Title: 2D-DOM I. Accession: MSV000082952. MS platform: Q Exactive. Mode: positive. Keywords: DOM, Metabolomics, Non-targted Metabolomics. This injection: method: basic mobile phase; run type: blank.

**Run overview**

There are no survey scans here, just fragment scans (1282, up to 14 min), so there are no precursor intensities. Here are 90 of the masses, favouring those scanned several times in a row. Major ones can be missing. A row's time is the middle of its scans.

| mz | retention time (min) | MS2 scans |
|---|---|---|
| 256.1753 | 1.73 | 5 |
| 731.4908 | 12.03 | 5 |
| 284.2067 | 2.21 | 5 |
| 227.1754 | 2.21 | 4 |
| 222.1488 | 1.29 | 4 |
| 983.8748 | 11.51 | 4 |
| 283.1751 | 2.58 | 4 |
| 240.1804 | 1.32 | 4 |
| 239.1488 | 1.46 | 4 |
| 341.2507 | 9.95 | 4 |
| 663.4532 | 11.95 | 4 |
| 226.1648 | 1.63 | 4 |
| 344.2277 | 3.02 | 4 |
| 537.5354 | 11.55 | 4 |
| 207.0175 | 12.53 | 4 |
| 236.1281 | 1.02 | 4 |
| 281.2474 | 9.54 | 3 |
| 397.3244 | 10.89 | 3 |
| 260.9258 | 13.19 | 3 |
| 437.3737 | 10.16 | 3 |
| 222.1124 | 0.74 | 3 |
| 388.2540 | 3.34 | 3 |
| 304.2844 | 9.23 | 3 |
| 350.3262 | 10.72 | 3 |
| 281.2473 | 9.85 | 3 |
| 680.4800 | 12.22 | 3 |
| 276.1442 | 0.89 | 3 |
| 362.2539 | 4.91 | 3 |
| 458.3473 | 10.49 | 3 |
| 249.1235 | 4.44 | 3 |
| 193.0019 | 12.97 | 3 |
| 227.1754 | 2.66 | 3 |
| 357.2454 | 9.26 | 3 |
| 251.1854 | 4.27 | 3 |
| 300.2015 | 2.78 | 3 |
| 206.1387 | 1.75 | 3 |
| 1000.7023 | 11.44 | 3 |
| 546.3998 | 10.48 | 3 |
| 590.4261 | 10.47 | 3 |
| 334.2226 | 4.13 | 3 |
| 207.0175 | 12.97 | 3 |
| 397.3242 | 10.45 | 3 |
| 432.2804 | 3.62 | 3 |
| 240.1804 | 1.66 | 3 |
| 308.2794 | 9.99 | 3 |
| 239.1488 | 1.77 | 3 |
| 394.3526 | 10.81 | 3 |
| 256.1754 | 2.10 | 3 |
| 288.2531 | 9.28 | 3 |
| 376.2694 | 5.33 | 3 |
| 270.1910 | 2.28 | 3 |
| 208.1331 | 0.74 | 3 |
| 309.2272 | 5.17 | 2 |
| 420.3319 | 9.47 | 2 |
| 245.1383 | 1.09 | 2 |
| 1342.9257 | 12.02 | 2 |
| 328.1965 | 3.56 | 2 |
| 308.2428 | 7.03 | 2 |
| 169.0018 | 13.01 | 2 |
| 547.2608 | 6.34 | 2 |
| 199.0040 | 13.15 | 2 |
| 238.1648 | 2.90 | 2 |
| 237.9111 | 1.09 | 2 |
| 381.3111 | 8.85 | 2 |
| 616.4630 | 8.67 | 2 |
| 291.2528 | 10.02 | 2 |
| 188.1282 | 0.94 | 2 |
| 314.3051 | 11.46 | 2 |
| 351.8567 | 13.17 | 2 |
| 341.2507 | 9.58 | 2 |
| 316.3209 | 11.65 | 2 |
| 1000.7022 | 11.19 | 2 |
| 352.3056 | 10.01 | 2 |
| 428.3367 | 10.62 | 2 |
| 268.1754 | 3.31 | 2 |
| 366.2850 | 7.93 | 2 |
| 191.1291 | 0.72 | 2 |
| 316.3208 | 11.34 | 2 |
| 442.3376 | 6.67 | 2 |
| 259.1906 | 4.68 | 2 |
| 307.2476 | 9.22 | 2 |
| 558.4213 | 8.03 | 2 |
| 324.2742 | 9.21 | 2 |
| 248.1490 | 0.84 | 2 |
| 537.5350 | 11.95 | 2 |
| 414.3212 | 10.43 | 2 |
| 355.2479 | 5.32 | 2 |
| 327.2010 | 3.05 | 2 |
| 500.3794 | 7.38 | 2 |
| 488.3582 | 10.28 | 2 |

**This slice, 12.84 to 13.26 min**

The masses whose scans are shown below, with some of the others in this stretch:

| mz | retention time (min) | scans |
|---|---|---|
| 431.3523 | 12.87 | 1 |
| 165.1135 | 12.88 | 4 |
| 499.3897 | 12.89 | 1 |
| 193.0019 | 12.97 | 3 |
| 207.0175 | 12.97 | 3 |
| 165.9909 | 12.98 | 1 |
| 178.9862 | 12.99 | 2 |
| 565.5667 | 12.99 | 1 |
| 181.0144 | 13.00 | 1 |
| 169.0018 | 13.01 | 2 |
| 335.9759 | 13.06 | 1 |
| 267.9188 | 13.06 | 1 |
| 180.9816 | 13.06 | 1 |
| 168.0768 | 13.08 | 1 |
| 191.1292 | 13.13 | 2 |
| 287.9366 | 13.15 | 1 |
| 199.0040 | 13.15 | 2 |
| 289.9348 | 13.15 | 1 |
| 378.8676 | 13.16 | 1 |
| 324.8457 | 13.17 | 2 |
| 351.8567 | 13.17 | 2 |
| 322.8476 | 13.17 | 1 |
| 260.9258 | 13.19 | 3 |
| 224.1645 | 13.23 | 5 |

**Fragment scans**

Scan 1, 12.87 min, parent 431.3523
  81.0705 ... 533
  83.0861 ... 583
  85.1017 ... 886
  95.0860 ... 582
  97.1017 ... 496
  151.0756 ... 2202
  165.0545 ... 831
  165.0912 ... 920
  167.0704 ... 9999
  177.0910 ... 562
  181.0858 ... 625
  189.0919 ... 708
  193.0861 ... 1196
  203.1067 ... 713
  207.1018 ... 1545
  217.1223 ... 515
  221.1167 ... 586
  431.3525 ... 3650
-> The ion is C28H47O3+. (p = 0.99).
Peak assignments:
m/z 431.3525 C28H47O3+ precursor
m/z 217.1223 C14H17O2+
m/z 207.1018 C12H15O3+
m/z 203.1067 C13H15O2+
m/z 193.0861 C11H13O3+
m/z 189.0919 C12H13O2+
m/z 181.0858 C10H13O3+
m/z 177.0910 C11H13O2+
m/z 167.0704 C9H11O3+
m/z 165.0912 C10H13O2+
m/z 165.0545 C9H9O3+
m/z 151.0756 C9H11O2+
m/z 97.1017 C7H13+
m/z 95.0860 C7H11+
m/z 85.1017 C6H13+
m/z 83.0861 C6H11+
m/z 81.0705 C6H9+

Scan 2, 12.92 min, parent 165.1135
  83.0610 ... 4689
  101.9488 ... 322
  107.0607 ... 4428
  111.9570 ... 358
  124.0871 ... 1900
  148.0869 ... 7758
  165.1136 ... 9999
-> The ion is C8H13N4+. (p = 1.00).
Peak assignments:
m/z 165.1136 C8H13N4+ precursor
m/z 148.0869 C8H10N3+ (NH3 lost)
m/z 124.0871 C6H10N3+ (C2H3N lost)
m/z 107.0607 C6H7N2+ (C2H6N2 lost)
m/z 83.0610 C4H7N2+ (C4H6N2 lost)

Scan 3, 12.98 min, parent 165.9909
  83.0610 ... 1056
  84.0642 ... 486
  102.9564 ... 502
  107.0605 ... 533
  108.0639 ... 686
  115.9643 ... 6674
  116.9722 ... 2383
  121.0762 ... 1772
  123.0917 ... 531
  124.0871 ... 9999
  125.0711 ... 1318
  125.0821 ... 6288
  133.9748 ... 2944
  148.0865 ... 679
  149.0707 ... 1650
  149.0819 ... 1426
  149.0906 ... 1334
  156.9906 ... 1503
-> Unassigned.

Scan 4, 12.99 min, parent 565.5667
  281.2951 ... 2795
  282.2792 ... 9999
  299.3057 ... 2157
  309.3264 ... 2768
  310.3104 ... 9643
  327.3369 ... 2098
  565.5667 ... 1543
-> Likely N-[2-(hexadecanoylamino)ethyl]octadecanamide, CCCCCCCCCCCCCCCCCC(=O)NCCNC(=O)CCCCCCCCCCCCCCC or a close isomer (C36H72N2O2, [M+H]+). (p = 0.73).
Peak assignments:
m/z 565.5667 C36H73N2O2+ precursor
m/z 327.3369 C20H43N2O+
m/z 310.3104 C20H40NO+
m/z 309.3264 C20H41N2+
m/z 299.3057 C18H39N2O+
m/z 282.2792 C18H36NO+
m/z 281.2951 C18H37N2+

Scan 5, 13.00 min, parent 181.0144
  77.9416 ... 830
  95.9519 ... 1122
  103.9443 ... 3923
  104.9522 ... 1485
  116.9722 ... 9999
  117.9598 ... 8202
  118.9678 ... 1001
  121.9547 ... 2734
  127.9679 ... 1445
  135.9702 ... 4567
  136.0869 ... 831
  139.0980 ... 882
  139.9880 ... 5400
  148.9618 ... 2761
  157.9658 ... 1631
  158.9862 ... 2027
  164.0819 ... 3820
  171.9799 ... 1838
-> Reads as inorganic or metal-containing ion. (p = 0.80)

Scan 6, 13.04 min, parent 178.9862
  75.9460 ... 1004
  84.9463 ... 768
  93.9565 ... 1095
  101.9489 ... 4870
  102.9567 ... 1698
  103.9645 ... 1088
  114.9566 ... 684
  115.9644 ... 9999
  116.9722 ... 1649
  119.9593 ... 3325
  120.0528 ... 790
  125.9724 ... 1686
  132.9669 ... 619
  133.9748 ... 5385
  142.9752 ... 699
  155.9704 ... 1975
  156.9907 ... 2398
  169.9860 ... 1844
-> Reads as inorganic or metal-containing ion. (p = 0.80)

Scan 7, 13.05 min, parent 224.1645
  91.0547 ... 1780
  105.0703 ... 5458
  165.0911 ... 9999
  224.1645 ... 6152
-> The ion is C13H22NO2+. (p = 1.00).
Peak assignments:
m/z 224.1645 C13H22NO2+ precursor
m/z 165.0911 C10H13O2+ (C3H9N lost)
m/z 105.0703 C8H9+
m/z 91.0547 C7H7+

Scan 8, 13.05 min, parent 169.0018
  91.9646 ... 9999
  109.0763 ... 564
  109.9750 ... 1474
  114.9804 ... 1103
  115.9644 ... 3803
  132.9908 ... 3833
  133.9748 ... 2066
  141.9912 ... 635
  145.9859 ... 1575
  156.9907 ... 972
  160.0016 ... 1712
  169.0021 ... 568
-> Reads as inorganic or metal-containing ion. (p = 0.80)

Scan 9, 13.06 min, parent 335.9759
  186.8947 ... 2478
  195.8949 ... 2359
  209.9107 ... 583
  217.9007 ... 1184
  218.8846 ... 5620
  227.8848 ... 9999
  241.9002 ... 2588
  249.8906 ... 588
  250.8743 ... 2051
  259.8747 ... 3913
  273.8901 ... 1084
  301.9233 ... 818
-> Reads as inorganic or metal-containing ion. (p = 0.80)

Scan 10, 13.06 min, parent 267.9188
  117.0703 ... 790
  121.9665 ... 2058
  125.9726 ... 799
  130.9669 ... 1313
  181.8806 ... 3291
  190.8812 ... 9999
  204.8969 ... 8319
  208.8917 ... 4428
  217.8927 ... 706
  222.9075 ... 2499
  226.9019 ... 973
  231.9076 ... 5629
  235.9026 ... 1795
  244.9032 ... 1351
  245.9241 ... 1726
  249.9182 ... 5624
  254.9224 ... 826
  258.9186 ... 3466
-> Reads as inorganic or metal-containing ion. (p = 0.65)

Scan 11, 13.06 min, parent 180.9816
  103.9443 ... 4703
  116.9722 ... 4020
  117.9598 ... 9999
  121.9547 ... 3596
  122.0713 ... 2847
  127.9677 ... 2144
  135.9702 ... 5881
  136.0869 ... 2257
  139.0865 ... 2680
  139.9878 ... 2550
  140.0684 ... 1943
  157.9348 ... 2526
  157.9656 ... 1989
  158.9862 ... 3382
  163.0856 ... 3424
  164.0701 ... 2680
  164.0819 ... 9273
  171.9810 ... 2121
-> Unknown.

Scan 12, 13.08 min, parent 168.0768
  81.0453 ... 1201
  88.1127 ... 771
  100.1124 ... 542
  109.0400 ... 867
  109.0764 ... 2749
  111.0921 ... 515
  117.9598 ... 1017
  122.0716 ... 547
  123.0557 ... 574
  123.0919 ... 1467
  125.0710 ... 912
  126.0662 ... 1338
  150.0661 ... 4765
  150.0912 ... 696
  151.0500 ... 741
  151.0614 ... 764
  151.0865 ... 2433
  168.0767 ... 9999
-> C7H10N3O2+; most likely C7H9N3O2 as [M+H]+. No structure assigned. (p = 0.88).
Peak assignments:
m/z 168.0767 C7H10N3O2+ precursor
m/z 151.0500 C7H7N2O2+ (NH3 lost)
m/z 150.0661 C7H8N3O+ (H2O lost)
m/z 126.0662 C5H8N3O+ (C2H2O lost)
m/z 125.0710 C6H9N2O+ (HNCO lost)
m/z 123.0557 C6H7N2O+ (CH3NO lost)
m/z 122.0716 C6H8N3+ (CH2O2 lost)
m/z 109.0764 C6H9N2+ (CHNO2 lost)
m/z 109.0400 C5H5N2O+ (C2H5NO lost)
m/z 81.0453 C4H5N2+ (C3H5NO2 lost)

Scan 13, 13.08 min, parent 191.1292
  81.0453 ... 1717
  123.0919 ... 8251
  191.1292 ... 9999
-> The ion is C10H15N4+. (p = 1.00).
Peak assignments:
m/z 191.1292 C10H15N4+ precursor
m/z 123.0919 C7H11N2+ (C3H4N2 lost)
m/z 81.0453 C4H5N2+

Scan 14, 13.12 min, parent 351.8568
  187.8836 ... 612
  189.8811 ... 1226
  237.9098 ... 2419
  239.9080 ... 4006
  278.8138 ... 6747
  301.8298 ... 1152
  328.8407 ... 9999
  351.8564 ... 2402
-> Reads as inorganic or metal-containing ion. (p = 0.80)

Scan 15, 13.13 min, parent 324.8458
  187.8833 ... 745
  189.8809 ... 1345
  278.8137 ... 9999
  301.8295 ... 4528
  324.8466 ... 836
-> Reads as inorganic or metal-containing ion. (p = 0.80)

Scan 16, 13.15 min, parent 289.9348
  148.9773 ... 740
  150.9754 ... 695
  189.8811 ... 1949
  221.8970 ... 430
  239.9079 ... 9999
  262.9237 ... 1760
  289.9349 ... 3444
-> Reads as inorganic or metal-containing ion. (p = 0.65)

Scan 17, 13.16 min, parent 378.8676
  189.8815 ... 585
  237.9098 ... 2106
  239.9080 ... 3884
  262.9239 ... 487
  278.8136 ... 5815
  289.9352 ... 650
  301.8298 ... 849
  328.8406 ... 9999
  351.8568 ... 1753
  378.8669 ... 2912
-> Reads as inorganic or metal-containing ion. (p = 0.80)

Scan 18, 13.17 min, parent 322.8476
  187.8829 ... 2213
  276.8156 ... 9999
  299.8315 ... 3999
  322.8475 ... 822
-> Reads as inorganic or metal-containing ion. (p = 0.80)

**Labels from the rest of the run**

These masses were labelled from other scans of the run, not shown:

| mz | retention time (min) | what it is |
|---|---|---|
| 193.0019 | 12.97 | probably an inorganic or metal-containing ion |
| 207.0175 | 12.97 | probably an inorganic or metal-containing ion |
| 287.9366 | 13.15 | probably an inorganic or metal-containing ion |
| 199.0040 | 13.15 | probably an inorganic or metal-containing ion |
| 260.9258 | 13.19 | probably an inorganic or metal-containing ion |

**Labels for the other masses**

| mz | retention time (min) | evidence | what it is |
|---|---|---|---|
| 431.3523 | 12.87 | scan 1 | C28H47O3+ |
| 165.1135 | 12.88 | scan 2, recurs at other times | C8H13N4+ (perhaps background, or a peak's tail) |
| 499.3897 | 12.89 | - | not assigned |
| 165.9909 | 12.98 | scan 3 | not assigned |
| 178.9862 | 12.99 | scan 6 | probably an inorganic or metal-containing ion |
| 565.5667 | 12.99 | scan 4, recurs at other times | likely N-[2-(hexadecanoylamino)ethyl]octadecanamide or an isomer, C36H72N2O2 [M+H]+, usually a lab contaminant (perhaps background, or a peak's tail) |
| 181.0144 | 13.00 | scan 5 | probably an inorganic or metal-containing ion |
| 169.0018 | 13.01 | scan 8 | probably an inorganic or metal-containing ion |
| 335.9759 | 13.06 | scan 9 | probably an inorganic or metal-containing ion |
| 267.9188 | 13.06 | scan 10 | probably an inorganic or metal-containing ion |
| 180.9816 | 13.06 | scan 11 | not assigned |
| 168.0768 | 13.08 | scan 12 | probably C7H9N3O2 [M+H]+ |
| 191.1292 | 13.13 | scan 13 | C10H15N4+ |
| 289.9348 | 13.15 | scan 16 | probably an inorganic or metal-containing ion |
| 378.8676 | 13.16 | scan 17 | probably an inorganic or metal-containing ion |
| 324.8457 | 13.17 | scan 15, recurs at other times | probably an inorganic or metal-containing ion (perhaps background, or a peak's tail) |
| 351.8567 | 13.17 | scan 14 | probably an inorganic or metal-containing ion |
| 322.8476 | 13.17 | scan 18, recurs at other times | probably an inorganic or metal-containing ion (perhaps background, or a peak's tail) |
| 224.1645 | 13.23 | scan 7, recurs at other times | C13H22NO2+ (perhaps background, or a peak's tail) |